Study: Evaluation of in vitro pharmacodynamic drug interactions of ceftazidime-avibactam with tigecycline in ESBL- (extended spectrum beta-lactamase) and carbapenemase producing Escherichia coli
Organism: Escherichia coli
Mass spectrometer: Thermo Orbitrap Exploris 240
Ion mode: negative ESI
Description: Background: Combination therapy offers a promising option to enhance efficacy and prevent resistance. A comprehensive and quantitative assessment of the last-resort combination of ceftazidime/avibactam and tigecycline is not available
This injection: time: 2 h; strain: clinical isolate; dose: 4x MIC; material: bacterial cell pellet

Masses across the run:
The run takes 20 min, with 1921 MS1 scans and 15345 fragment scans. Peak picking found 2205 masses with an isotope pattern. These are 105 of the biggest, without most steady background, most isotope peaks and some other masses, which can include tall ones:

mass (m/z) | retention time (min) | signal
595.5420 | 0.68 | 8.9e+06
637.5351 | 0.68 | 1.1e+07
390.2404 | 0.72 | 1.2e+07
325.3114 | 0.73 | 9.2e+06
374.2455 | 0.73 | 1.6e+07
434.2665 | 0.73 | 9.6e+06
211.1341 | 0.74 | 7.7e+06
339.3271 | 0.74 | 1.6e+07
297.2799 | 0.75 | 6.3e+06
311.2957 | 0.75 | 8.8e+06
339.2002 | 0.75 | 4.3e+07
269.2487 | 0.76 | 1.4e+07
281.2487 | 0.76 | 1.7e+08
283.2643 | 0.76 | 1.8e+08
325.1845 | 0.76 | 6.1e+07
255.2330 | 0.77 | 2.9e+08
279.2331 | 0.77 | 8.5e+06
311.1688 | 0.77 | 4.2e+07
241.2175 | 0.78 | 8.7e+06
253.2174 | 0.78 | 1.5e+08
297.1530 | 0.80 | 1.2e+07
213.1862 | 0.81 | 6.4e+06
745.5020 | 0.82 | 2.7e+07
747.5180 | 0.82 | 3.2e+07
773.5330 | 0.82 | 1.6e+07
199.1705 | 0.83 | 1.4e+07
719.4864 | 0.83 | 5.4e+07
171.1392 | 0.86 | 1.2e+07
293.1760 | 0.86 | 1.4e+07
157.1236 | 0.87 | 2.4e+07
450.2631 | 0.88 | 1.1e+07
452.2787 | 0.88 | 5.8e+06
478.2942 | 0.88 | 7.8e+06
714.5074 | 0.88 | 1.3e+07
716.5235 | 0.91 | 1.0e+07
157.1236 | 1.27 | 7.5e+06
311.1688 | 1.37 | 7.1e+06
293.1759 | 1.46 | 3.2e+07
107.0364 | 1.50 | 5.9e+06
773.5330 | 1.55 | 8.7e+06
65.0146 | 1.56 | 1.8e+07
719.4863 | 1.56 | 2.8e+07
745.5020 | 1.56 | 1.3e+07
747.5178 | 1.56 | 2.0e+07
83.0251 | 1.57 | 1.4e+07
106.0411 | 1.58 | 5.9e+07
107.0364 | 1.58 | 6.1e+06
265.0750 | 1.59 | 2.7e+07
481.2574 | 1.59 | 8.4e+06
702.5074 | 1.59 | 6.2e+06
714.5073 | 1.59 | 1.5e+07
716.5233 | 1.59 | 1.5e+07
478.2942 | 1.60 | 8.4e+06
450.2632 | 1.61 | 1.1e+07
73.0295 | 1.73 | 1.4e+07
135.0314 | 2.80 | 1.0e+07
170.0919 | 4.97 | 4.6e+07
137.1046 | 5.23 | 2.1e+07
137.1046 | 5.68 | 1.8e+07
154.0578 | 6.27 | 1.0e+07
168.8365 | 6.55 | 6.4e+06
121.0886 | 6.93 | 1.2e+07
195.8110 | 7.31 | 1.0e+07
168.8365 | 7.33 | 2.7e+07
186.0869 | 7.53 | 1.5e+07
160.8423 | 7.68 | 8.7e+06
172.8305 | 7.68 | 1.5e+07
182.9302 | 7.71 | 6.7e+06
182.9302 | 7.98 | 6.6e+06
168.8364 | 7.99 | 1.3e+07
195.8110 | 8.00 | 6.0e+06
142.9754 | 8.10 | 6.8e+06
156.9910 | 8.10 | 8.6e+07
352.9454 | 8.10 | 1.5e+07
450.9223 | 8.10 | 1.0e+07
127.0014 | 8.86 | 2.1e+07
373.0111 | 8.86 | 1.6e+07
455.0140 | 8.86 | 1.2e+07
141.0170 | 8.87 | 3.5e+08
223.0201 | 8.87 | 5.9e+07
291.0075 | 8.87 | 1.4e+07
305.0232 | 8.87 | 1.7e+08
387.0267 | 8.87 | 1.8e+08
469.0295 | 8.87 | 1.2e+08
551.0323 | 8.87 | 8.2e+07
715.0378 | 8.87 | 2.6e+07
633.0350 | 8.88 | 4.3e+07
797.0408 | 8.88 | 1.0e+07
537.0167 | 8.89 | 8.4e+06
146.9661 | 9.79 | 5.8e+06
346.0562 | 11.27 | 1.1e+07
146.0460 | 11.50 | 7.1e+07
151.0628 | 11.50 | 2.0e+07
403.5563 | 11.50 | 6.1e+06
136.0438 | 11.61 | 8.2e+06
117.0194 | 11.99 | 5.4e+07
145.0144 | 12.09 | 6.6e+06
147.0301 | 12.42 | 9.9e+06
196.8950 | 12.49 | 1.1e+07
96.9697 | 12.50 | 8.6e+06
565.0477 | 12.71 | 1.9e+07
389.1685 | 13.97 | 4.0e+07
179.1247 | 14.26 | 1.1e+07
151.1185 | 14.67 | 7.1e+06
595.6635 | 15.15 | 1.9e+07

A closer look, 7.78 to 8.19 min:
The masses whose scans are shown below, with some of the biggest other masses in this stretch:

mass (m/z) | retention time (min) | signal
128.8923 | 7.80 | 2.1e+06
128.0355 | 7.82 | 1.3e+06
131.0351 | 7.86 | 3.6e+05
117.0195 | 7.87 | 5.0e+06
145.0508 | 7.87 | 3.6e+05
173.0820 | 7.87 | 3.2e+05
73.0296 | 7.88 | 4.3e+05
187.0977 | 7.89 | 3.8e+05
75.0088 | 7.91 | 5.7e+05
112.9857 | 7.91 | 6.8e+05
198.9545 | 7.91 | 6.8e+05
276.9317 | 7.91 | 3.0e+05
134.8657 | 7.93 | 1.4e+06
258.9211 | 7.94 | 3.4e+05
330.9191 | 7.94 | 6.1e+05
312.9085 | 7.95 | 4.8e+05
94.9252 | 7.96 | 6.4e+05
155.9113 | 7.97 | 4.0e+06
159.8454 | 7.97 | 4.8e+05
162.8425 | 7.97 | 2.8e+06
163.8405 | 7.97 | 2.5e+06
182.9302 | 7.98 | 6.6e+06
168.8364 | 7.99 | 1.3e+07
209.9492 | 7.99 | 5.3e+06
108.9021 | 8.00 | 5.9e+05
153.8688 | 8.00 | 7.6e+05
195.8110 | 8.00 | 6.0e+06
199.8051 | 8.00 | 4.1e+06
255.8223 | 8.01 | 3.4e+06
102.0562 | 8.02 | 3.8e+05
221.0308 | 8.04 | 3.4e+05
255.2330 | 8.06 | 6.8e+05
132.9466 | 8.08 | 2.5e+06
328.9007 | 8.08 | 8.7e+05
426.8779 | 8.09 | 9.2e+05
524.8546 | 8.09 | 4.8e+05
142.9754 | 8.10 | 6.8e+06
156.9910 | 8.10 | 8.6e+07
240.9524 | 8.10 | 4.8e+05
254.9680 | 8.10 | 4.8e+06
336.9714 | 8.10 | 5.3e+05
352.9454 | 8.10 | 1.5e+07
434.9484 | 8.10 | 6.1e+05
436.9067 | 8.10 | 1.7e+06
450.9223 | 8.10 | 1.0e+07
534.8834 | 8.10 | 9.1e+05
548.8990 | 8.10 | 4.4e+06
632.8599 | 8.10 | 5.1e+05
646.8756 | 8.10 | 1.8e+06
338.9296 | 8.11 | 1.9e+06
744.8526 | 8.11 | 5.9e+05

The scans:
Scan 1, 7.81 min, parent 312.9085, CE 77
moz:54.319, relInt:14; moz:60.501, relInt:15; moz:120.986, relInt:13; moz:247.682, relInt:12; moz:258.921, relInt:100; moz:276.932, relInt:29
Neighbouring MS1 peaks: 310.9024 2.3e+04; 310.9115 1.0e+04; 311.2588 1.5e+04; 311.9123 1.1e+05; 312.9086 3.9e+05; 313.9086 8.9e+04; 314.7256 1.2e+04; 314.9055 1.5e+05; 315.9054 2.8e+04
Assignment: Reads as inorganic or metal-containing ion. A better scan would help confirm this. Estimated probability 0.78.

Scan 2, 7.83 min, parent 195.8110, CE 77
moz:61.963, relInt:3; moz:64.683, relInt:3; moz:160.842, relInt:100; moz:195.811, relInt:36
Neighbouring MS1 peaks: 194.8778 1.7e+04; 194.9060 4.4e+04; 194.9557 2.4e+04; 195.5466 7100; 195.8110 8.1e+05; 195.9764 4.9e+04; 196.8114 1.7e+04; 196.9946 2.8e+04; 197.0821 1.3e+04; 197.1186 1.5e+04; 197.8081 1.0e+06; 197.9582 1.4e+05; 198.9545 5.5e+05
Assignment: Reads as inorganic or metal-containing ion. A better scan would help confirm this. Estimated probability 0.78.

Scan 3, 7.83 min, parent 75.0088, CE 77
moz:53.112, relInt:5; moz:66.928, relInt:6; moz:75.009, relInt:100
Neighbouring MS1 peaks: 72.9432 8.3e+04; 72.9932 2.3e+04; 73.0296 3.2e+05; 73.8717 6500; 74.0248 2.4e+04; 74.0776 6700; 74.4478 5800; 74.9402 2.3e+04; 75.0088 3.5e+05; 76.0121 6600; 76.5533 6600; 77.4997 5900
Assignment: The ion is C2H3O3-. A better scan would help confirm this.

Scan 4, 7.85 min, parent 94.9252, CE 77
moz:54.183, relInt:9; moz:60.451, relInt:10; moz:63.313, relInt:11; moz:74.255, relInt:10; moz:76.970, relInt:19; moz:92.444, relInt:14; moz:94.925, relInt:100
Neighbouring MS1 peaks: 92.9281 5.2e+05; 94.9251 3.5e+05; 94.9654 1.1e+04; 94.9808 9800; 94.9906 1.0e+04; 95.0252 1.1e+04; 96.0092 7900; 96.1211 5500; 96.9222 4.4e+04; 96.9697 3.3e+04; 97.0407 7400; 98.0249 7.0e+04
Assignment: Reads as inorganic or metal-containing ion. A better scan would help confirm this. Estimated probability 0.78.

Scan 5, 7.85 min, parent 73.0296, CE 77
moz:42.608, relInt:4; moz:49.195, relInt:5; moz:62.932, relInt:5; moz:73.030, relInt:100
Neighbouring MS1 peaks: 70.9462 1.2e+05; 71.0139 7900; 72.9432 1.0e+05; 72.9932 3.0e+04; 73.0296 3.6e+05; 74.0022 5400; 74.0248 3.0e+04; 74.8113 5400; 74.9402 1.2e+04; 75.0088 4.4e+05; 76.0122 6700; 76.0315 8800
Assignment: The ion is C3H5O2-. A better scan would help confirm this.

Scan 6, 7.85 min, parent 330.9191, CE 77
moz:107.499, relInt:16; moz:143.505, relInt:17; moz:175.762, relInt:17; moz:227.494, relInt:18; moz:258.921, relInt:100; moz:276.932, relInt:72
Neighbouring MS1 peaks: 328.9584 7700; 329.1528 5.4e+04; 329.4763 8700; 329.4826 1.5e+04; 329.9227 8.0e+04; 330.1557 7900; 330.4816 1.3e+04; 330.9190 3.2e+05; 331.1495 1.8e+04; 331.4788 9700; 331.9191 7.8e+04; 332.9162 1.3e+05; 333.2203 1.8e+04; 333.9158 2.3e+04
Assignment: Reads as inorganic or metal-containing ion. Estimated probability 0.80.

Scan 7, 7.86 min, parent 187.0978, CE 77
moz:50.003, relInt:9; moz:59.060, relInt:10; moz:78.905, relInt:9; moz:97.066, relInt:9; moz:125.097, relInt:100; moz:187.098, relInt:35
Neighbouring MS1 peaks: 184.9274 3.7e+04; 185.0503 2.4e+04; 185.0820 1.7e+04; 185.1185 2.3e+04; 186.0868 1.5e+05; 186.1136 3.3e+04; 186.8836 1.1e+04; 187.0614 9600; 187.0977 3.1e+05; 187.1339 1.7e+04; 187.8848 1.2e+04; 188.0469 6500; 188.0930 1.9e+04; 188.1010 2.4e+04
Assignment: Ion C9H15O4-, likely [M-H]- of C9H16O4; structure open. Estimated probability 0.95.
Ranked candidates for C9H16O4 [M-H]-: Azelaic acid, O=C(O)CCCCCCCC(=O)O: 48% | not listed: 52%
Assigned peaks: 97.066: C6H9O- | 125.097: C8H13O- | 187.098: C9H15O4- precursor

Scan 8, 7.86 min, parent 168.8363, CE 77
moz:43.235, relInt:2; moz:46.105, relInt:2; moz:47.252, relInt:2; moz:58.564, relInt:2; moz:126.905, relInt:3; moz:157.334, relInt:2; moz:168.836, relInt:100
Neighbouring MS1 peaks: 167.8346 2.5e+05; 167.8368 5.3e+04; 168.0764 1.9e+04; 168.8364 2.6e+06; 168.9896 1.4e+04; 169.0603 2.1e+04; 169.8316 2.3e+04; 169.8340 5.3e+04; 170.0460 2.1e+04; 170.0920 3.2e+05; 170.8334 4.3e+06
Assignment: Reads as inorganic or metal-containing ion. A better scan would help confirm this. Estimated probability 0.78.

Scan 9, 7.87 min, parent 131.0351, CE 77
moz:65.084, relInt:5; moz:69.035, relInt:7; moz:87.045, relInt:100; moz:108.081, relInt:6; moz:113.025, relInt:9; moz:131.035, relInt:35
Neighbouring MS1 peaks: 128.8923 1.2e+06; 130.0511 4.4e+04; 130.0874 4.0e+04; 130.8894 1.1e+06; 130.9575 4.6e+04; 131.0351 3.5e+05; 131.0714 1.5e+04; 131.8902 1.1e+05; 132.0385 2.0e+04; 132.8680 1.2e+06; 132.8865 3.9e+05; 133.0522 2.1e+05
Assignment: [M-H]- of C5H8O4; best candidate, uncertain: Glutaric acid, O=C(O)CCCC(=O)O. Estimated probability 0.52. The spectrum may be mixed.
Ranked candidates for C5H8O4 [M-H]-: Glutaric acid, O=C(O)CCCC(=O)O: 52% | Methylsuccinic acid, CC(CC(=O)O)C(=O)O: 4% | 2-hydroxy-2-methyl-3-oxobutanoic acid, CC(=O)C(C)(O)C(=O)O: 3% | not listed: 41%
Assigned peaks: 69.035: C4H5O- | 87.045: C4H7O2- | 113.025: C5H5O3- | 131.035: C5H7O4- precursor

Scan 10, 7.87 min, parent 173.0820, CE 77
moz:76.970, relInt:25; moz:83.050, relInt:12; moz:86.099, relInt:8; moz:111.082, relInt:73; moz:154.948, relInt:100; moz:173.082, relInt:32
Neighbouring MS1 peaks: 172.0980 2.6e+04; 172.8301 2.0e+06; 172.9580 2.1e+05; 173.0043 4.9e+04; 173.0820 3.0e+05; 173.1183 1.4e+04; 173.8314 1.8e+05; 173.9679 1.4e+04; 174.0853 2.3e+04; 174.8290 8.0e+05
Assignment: Ion C8H13O4-, likely [M-H]- of C8H14O4; structure open. The spectrum may be mixed.

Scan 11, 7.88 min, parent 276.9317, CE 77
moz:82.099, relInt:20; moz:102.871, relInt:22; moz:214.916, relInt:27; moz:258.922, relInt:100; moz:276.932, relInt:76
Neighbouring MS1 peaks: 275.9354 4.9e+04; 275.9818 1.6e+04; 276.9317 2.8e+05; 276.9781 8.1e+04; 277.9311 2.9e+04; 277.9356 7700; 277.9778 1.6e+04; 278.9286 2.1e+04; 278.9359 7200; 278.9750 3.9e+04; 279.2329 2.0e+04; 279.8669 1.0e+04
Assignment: Reads as inorganic or metal-containing ion. Estimated probability 0.65.

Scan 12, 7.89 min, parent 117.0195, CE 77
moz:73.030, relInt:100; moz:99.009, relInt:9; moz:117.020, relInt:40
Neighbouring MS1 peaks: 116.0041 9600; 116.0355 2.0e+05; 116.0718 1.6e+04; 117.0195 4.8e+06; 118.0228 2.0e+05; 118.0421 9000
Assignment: [M-H]- of C4H6O4; a weak lead is Succinic acid, O=C(O)CCC(=O)O or something close to it. Estimated probability 0.62.
Ranked candidates for C4H6O4 [M-H]-: Succinic acid, O=C(O)CCC(=O)O: 47% | not listed: 53%
Assigned peaks: 73.030: C3H5O2- | 99.009: C4H3O3- | 117.020: C4H5O4- precursor

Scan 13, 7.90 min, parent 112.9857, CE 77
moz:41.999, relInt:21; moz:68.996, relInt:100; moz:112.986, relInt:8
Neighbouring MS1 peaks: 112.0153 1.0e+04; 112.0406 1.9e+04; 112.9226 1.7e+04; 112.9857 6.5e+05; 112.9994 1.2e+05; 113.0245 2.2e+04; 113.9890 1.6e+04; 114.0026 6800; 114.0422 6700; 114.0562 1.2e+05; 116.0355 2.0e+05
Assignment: [M-H]- of C2HF3O2; best candidate, uncertain: Trifluoroacetic acid, O=C(O)C(F)(F)F. Estimated probability 0.64. Likely class: Carboxylic acids and derivatives.
Ranked candidates for C2HF3O2 [M-H]-: Trifluoroacetic acid, O=C(O)C(F)(F)F: 64% | not listed: 36%
Assigned peaks: 68.996: CF3- | 112.986: C2F3O2- precursor

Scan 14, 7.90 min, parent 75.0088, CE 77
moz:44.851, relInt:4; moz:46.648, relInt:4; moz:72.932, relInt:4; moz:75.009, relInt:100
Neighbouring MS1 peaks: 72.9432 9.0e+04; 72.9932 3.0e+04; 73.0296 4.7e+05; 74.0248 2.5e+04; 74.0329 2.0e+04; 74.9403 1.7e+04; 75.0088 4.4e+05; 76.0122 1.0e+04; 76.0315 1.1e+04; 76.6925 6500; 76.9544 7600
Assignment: The ion is C2H3O3-. A better scan would help confirm this.

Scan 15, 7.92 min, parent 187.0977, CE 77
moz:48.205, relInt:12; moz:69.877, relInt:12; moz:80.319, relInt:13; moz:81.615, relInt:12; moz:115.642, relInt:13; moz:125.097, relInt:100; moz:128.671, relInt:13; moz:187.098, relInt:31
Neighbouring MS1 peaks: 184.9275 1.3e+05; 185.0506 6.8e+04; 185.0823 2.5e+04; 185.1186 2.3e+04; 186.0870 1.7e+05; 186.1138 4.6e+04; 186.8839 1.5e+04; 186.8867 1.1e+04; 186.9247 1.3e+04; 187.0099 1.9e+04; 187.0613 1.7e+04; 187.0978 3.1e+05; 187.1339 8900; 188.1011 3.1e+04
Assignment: Ion C9H15O4-, likely [M-H]- of C9H16O4; structure open. A better scan would help confirm this. Estimated probability 0.86.
Ranked candidates for C9H16O4 [M-H]-: Azelaic acid, O=C(O)CCCCCCCC(=O)O: 41% | not listed: 59%
Assigned peaks: 125.097: C8H13O- | 187.098: C9H15O4- precursor

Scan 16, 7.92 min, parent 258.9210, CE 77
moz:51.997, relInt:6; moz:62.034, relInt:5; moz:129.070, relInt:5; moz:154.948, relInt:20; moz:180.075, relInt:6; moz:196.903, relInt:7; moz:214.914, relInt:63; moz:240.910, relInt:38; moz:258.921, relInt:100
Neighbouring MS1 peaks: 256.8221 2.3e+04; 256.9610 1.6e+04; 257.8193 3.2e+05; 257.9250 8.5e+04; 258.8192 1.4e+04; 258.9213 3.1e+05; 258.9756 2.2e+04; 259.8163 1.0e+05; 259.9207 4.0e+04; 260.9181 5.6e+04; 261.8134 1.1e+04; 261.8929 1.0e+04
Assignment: Reads as inorganic or metal-containing ion. Estimated probability 0.80.

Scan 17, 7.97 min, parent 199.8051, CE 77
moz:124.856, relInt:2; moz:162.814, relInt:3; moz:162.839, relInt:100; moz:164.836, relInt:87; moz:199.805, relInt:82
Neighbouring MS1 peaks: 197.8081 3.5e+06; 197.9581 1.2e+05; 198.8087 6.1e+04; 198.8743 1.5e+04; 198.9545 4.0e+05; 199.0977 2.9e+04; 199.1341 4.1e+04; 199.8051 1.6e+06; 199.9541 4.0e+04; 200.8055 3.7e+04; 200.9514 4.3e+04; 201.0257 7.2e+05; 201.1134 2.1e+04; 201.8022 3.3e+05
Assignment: Reads as inorganic or metal-containing ion. A better scan would help confirm this. Estimated probability 0.77.

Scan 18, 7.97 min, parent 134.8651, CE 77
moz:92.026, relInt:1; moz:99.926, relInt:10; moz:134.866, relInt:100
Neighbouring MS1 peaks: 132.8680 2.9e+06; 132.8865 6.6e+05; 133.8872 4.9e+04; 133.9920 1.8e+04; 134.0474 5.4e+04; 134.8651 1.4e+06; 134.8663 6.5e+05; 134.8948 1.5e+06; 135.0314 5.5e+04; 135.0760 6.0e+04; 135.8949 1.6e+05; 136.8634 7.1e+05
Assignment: Reads as inorganic or metal-containing ion. A better scan would help confirm this. Estimated probability 0.78. The spectrum may be mixed.

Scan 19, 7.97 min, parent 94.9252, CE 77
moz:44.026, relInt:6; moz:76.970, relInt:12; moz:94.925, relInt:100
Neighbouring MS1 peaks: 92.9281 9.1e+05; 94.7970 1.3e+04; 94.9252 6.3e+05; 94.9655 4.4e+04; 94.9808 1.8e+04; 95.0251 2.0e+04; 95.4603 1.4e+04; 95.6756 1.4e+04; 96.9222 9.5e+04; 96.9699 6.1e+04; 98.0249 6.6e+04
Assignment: Reads as inorganic or metal-containing ion. A better scan would help confirm this. Estimated probability 0.78.

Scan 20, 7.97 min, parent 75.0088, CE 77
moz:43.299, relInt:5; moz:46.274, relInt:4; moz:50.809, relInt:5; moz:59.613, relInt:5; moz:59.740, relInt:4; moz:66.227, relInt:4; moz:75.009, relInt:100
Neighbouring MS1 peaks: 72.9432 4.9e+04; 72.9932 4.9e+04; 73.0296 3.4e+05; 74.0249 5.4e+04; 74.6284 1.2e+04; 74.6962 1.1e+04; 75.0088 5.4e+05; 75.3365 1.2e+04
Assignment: The ion is C2H3O3-. A better scan would help confirm this.

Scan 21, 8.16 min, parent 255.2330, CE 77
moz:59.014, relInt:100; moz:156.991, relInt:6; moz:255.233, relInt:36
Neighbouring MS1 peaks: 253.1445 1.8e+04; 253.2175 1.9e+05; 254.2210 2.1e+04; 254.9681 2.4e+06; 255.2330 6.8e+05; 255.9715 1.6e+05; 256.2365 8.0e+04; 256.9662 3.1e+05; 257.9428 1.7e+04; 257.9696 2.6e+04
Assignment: Ion C16H31O2-, likely [M-H]- of C16H32O2; structure open. Estimated probability 0.78. The spectrum may be mixed.
Ranked candidates for C16H32O2 [M-H]-: Tetradecyl acetate, CCCCCCCCCCCCCCOC(C)=O: 28% | tetradecan-2-yl acetate, CCCCCCCCCCCCC(C)OC(C)=O: 3% | not listed: 69%
Assigned peaks: 59.014: C2H3O2- | 255.233: C16H31O2- precursor

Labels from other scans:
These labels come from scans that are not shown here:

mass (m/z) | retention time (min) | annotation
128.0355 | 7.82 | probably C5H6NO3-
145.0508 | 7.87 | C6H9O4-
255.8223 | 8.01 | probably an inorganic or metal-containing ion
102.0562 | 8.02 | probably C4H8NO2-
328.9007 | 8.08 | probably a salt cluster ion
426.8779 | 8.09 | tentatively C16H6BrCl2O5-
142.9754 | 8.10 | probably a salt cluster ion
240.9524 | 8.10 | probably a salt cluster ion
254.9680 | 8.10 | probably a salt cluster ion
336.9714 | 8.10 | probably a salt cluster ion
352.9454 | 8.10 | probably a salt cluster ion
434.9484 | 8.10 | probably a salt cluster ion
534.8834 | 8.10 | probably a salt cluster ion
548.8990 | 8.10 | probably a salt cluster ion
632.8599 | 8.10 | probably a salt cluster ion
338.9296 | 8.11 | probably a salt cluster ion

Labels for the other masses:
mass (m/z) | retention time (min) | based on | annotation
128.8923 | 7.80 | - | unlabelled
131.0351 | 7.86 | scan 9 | tentatively Glutaric acid, C5H8O4 [M-H]- (the spectrum may be mixed)
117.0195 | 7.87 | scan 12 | tentatively Succinic acid or an isomer, C4H6O4 [M-H]-
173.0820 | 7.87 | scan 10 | probably C8H14O4 [M-H]- (the spectrum may be mixed)
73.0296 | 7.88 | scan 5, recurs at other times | probably C3H5O2- (perhaps background, or a peak's tail)
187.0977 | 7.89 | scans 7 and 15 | probably C9H16O4 [M-H]-
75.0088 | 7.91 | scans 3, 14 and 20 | probably C2H3O3-
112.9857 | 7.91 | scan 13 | tentatively Trifluoroacetic acid, C2HF3O2 [M-H]-, usually a lab contaminant
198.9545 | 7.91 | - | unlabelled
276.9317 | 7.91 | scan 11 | probably an inorganic or metal-containing ion
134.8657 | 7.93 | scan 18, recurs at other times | probably an inorganic or metal-containing ion (perhaps background, or a peak's tail)
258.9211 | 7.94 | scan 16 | probably an inorganic or metal-containing ion
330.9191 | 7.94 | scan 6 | probably an inorganic or metal-containing ion
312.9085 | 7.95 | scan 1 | probably an inorganic or metal-containing ion
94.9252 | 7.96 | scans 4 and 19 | probably an inorganic or metal-containing ion
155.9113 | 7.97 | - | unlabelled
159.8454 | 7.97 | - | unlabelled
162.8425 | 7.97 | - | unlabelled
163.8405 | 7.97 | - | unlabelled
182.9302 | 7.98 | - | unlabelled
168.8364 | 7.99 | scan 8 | probably an inorganic or metal-containing ion
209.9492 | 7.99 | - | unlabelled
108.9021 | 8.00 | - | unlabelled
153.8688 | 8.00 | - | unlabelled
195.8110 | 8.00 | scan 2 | probably an inorganic or metal-containing ion
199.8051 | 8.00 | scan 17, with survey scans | probably an isotope peak of 197.8081
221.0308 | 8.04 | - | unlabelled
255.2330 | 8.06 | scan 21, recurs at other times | probably C16H32O2 [M-H]- (the spectrum may be mixed) (perhaps background, or a peak's tail)
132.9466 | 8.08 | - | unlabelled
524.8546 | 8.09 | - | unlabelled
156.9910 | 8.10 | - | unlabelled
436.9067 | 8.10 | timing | probably [M+HCOO]- of the molecule that gives 426.8779 (tentatively C16H6BrClO5)
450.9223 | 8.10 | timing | probably [M+CH3COO]- of the molecule that gives 426.8779 (tentatively C16H6BrClO5)
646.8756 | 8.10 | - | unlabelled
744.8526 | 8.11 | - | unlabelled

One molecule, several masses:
- At 8.09 min, 3 masses probably come from one molecule, C16H6BrClO5: 426.8779 [M+Cl]-, 436.9067 [M+HCOO]- and 450.9223 [M+CH3COO]-.